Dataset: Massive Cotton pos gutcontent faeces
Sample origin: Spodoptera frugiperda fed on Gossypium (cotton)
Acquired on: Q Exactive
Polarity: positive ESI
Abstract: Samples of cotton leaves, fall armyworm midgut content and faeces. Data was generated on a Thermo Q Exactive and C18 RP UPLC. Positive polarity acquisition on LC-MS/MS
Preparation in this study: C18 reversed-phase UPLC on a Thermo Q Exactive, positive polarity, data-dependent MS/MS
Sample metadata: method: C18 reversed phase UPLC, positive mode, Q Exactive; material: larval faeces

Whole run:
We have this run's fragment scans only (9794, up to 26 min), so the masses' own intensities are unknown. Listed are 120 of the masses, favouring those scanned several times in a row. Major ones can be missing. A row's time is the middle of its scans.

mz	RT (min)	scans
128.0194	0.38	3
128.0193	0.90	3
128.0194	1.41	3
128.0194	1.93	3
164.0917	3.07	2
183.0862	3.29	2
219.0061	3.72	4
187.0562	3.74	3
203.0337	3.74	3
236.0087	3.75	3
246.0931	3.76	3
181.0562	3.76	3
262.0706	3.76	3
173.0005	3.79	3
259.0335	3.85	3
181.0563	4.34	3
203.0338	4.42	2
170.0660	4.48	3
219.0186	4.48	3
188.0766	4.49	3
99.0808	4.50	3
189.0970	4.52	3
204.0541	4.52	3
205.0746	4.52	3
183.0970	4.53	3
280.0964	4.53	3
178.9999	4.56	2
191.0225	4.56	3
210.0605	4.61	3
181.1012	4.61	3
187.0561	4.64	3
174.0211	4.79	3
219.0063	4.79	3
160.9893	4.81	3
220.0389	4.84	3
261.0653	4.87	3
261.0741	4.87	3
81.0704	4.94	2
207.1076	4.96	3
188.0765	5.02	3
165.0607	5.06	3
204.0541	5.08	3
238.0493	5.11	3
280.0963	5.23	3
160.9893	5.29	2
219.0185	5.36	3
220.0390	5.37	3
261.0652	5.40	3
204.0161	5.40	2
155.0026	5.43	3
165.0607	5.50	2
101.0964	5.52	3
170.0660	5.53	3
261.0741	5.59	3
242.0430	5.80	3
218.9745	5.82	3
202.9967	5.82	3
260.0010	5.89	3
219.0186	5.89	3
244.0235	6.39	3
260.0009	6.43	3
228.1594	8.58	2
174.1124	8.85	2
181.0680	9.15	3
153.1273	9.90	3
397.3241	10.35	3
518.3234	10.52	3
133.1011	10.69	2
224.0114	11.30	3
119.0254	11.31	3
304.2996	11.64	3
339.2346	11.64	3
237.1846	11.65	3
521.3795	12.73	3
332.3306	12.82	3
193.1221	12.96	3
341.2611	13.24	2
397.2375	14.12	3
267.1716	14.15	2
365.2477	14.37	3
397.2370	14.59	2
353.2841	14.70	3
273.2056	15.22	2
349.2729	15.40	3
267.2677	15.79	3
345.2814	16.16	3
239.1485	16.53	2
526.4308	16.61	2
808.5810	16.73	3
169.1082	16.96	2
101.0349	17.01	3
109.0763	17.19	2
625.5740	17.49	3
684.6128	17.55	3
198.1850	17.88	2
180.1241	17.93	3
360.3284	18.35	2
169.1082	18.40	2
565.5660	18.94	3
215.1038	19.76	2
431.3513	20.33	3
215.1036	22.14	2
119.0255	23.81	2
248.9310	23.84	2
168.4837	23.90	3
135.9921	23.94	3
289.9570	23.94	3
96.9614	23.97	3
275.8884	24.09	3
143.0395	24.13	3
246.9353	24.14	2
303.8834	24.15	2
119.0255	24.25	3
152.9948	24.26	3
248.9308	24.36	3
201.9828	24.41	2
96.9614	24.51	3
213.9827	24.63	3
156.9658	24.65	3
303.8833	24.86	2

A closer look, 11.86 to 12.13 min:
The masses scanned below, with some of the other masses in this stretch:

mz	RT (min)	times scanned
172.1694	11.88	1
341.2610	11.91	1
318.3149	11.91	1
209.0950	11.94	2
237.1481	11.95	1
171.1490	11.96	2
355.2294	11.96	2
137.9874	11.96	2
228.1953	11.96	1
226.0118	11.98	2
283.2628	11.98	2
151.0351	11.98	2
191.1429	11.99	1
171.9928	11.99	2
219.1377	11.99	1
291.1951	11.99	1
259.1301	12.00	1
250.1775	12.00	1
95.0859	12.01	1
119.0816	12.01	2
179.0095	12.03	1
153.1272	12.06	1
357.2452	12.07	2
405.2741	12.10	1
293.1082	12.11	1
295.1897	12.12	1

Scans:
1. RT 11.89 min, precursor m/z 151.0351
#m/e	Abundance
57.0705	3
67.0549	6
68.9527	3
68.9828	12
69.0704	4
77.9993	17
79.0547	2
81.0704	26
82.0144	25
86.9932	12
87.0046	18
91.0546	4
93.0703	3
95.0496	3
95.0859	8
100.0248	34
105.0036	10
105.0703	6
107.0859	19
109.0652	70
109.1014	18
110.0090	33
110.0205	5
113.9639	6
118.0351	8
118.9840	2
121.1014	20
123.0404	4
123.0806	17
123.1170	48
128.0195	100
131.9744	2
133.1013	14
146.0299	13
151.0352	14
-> Likely magnesium adduct ion: MgC5H7N2O2+. A better scan would help confirm this.

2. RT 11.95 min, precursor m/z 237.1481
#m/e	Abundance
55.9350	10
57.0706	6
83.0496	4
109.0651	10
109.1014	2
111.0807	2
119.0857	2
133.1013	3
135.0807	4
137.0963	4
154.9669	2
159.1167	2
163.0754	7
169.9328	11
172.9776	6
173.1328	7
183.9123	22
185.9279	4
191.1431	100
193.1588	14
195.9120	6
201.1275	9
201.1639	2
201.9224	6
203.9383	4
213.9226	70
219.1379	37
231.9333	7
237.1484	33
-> C14H21O3+; most likely C14H20O3 as [M+H]+. No structure assigned.
Peak formulas, by exact mass:
57.0706 C4H9+
109.0651 C7H9O+
135.0807 C9H11O+
137.0963 C9H13O+
163.0754 C10H11O2+ loss of C4H10O
173.1328 C13H17+ loss of CH2O2 + H2O
191.1431 C13H19O+ loss of CH2O2
193.1588 C13H21O+ loss of CO2
201.1275 C14H17O+ loss of 2 H2O
219.1379 C14H19O2+ loss of H2O
237.1484 precursor

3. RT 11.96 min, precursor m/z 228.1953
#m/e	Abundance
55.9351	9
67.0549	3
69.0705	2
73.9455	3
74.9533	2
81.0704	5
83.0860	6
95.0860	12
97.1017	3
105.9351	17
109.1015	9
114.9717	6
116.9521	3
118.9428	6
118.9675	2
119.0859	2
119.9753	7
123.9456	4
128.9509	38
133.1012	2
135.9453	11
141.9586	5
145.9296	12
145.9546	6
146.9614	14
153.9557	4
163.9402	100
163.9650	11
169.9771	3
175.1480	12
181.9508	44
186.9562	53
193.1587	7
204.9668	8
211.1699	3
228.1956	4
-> Likely inorganic or metal-containing ion.

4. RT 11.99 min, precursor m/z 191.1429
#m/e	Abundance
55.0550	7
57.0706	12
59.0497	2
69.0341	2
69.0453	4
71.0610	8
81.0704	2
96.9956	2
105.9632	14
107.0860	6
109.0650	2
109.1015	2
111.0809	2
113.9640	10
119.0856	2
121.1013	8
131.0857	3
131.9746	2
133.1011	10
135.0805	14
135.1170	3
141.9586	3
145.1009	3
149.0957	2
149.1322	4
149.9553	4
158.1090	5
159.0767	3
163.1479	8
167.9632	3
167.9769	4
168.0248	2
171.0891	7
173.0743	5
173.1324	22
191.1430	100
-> Best ion formula, uncertain: C13H19O+.
Peak formulas, by exact mass:
55.0550 C4H7+
57.0706 C4H9+
59.0497 C3H7O+
69.0341 C4H5O+
81.0704 C6H9+
107.0860 C8H11+ loss of C5H8O
109.0650 C7H9O+ loss of C6H10
109.1015 C8H13+ loss of C5H6O
111.0809 C7H11O+ loss of C6H8
119.0856 C9H11+ loss of C4H8O
121.1013 C9H13+ loss of C4H6O
131.0857 C10H11+ loss of C3H8O
133.1011 C10H13+ loss of C3H6O
135.0805 C9H11O+ loss of C4H8
135.1170 C10H15+ loss of C3H4O
145.1009 C11H13+ loss of C2H6O
149.0957 C10H13O+ loss of C3H6
149.1322 C11H17+ loss of C2H2O
158.1090 C12H14+•
163.1479 C12H19+ loss of CO
173.1324 C13H17+ loss of H2O
191.1430 precursor

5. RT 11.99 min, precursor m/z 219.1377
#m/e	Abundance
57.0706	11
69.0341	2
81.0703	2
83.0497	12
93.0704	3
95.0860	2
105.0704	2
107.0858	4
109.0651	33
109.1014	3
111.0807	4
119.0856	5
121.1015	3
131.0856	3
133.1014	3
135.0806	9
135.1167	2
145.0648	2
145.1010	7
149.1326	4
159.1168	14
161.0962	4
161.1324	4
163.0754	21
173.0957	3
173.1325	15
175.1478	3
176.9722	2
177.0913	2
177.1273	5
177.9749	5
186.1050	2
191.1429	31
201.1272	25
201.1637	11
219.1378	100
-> Ion formula C14H19O2+; adduct and structure open.
Peak formulas, by exact mass:
57.0706 C4H9+
69.0341 C4H5O+
81.0703 C6H9+
83.0497 C5H7O+
93.0704 C7H9+
95.0860 C7H11+
105.0704 C8H9+
107.0858 C8H11+
109.0651 C7H9O+
109.1014 C8H13+
111.0807 C7H11O+
119.0856 C9H11+
121.1015 C9H13+ loss of C5H6O2
131.0856 C10H11+ loss of C4H8O2
133.1014 C10H13+ loss of C4H6O2
135.0806 C9H11O+ loss of C5H8O
135.1167 C10H15+ loss of C4H4O2
145.0648 C10H9O+ loss of C4H10O
145.1010 C11H13+ loss of C3H6O2
149.1326 C11H17+ loss of C3H2O2
159.1168 C12H15+ loss of C2H4O2
161.0962 C11H13O+ loss of C3H6O
161.1324 C12H17+ loss of C2H2O2
163.0754 C10H11O2+ loss of C4H8
173.0957 C12H13O+ loss of C2H6O
173.1325 C13H17+ loss of CH2O2
175.1478 C13H19+ loss of CO2
177.0913 C11H13O2+ loss of C3H6
177.1273 C12H17O+ loss of C2H2O
191.1429 C13H19O+ loss of CO
201.1272 C14H17O+ loss of H2O
219.1378 precursor

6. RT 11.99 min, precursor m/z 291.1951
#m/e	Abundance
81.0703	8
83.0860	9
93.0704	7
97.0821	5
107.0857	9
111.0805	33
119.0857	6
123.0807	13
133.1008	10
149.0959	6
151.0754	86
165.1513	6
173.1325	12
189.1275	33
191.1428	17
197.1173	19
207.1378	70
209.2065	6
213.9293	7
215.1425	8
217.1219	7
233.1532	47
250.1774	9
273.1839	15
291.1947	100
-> Ion formula C18H27O3+; adduct and structure open.
Peak formulas, by exact mass:
81.0703 C6H9+
83.0860 C6H11+
93.0704 C7H9+
107.0857 C8H11+
111.0805 C7H11O+
119.0857 C9H11+
123.0807 C8H11O+
133.1008 C10H13+
149.0959 C10H13O+
151.0754 C9H11O2+
173.1325 C13H17+
189.1275 C13H17O+
191.1428 C13H19O+
197.1173 C11H17O3+ loss of C7H10
207.1378 C13H19O2+ loss of C5H8O
291.1947 precursor

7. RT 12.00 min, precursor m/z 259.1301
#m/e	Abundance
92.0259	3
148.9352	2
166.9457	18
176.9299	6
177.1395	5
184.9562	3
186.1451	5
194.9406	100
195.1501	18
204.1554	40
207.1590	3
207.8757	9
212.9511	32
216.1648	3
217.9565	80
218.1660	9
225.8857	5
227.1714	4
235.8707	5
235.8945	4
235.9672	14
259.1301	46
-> Comes out with scan 2, and together they fit one molecule, C14H20O3, as [M+H]+ there and [M+Na]+ here. So this ion is probably C14H20NaO3+.

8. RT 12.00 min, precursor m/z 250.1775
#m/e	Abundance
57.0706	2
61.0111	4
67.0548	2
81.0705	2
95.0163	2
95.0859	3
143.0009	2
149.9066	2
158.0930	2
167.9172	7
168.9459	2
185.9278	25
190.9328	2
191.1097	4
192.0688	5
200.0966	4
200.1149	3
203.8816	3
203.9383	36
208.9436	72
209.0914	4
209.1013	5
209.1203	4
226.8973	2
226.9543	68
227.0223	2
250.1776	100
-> Likely inorganic or metal-containing ion.

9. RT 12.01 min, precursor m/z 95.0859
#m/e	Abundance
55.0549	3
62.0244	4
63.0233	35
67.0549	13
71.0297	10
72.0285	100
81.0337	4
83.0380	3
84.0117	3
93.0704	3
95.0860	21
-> Best ion formula, uncertain: C7H11+. May be an in-source fragment. Some main peaks are unassigned, so the spectrum may be mixed.

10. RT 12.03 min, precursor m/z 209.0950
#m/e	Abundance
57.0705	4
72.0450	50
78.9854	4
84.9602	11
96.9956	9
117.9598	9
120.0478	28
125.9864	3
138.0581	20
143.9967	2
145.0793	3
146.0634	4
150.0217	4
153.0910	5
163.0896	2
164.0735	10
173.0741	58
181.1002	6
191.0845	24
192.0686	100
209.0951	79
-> Best ion formula, uncertain: C7H17N2O3S+. The call may need more than this one scan.
Peak formulas, by exact mass:
72.0450 C3H6NO+
96.9956 CH5O3S+
120.0478 C4H10NOS+ loss of C3H7NO2
138.0581 C4H12NO2S+ loss of C3H5NO
164.0735 C6H14NO2S+ loss of CH3NO
173.0741 C7H13N2OS+ loss of 2 H2O
181.1002 C6H17N2O2S+ loss of CO
191.0845 C7H15N2O2S+ loss of H2O
192.0686 C7H14NO3S+ loss of NH3
209.0951 precursor

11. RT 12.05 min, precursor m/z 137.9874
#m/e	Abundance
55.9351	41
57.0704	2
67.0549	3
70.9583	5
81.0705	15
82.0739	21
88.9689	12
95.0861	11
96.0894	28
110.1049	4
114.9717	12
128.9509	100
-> Likely inorganic or metal-containing ion.

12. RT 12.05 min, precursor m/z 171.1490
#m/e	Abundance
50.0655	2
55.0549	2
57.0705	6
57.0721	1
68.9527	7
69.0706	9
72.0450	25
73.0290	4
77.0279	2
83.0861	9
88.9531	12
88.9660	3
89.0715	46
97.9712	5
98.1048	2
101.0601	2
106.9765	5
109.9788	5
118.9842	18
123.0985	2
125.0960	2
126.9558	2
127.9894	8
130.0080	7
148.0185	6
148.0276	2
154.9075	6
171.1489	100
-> Likely 3-Cyclohexyl-1,1-dimethylurea, CN(C)C(=O)NC1CCCCC1 (C9H18N2O, [M+H]+).
Ranked candidates for C9H18N2O [M+H]+:
3-Cyclohexyl-1,1-dimethylurea, CN(C)C(=O)NC1CCCCC1 (71%)
something else (29%)
Peak formulas, by exact mass:
57.0705 C4H9+
69.0706 C5H9+
72.0450 C3H6NO+ loss of C6H13N
83.0861 C6H11+ (*C1CCCCC1)
89.0715 C3H9N2O+ loss of C6H10
125.0960 C8H13O+ loss of CH6N2
171.1489 precursor

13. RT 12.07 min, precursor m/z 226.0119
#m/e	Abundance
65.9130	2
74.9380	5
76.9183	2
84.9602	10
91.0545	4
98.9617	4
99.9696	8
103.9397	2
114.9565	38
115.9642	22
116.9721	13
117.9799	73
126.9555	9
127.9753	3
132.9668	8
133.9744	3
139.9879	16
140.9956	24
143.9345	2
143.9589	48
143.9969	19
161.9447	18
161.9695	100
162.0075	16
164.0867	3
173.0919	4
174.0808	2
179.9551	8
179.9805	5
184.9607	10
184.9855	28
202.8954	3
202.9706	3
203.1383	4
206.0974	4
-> Likely inorganic or metal-containing ion.

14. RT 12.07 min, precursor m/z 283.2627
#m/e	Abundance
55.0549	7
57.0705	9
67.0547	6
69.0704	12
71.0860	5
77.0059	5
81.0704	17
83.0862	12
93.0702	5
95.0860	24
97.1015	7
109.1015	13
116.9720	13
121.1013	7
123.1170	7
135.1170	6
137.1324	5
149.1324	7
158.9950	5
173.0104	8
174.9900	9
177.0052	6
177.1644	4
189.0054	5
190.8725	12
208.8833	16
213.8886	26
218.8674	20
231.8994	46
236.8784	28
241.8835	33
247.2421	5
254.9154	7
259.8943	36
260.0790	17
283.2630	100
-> Best ion formula, uncertain: C18H35O2+. Some main peaks are unassigned, so the spectrum may be mixed.

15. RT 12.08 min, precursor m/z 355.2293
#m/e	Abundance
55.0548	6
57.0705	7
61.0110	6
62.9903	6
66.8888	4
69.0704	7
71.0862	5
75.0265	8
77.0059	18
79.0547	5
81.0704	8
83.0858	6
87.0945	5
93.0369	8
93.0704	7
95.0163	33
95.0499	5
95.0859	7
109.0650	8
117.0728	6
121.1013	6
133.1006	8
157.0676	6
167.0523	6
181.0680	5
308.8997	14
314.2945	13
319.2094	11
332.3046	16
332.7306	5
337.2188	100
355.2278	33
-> Best ion formula, uncertain: C20H35O3S+. A better scan would help confirm this.

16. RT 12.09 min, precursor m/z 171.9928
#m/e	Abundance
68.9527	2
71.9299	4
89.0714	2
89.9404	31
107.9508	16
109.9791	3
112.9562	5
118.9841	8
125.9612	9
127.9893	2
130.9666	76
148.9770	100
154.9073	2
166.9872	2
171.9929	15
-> Likely inorganic or metal-containing ion.

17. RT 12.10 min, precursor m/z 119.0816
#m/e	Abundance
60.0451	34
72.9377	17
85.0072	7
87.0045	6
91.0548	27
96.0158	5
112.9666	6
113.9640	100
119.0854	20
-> Best ion formula, uncertain: C4H11N2O2+. Some main peaks are unassigned, so the spectrum may be mixed.

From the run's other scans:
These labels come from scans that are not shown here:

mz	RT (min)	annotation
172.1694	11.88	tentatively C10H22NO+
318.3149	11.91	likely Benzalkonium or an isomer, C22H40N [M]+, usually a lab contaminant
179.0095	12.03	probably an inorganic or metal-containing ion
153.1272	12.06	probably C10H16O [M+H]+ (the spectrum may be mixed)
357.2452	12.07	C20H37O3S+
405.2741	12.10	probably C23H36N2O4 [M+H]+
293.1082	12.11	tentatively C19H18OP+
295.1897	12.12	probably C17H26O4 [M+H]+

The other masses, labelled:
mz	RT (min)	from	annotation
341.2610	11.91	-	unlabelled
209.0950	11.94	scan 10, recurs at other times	tentatively C7H17N2O3S+ (perhaps background, or a peak's tail)
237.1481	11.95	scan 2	probably C14H20O3 [M+H]+
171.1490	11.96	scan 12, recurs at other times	likely 3-Cyclohexyl-1,1-dimethylurea, C9H18N2O [M+H]+ (perhaps background, or a peak's tail)
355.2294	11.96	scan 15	tentatively C20H35O3S+
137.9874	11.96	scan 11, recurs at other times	probably an inorganic or metal-containing ion (perhaps background, or a peak's tail)
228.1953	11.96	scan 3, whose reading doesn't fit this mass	unlabelled
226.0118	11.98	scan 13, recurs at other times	probably an inorganic or metal-containing ion (perhaps background, or a peak's tail)
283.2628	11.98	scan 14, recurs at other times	tentatively C18H35O2+ (the spectrum may be mixed) (perhaps background, or a peak's tail)
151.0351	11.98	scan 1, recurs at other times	probably a magnesium adduct ion (perhaps background, or a peak's tail)
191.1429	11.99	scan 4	tentatively C13H19O+
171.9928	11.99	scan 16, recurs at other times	probably an inorganic or metal-containing ion (perhaps background, or a peak's tail)
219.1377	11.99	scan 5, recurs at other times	C14H19O2+ (perhaps background, or a peak's tail)
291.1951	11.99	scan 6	C18H27O3+
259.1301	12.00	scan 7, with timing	probably [M+Na]+ of the molecule that gives 237.1481 (C14H20O3)
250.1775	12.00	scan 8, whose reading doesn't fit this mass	unlabelled
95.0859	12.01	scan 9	tentatively C7H11+ (the spectrum may be mixed)
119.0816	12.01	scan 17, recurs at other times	tentatively C4H11N2O2+ (the spectrum may be mixed) (perhaps background, or a peak's tail)

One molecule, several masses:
- At 11.95 min, 2 masses probably come from one molecule, C14H20O3: 237.1481 [M+H]+ and 259.1301 [M+Na]+.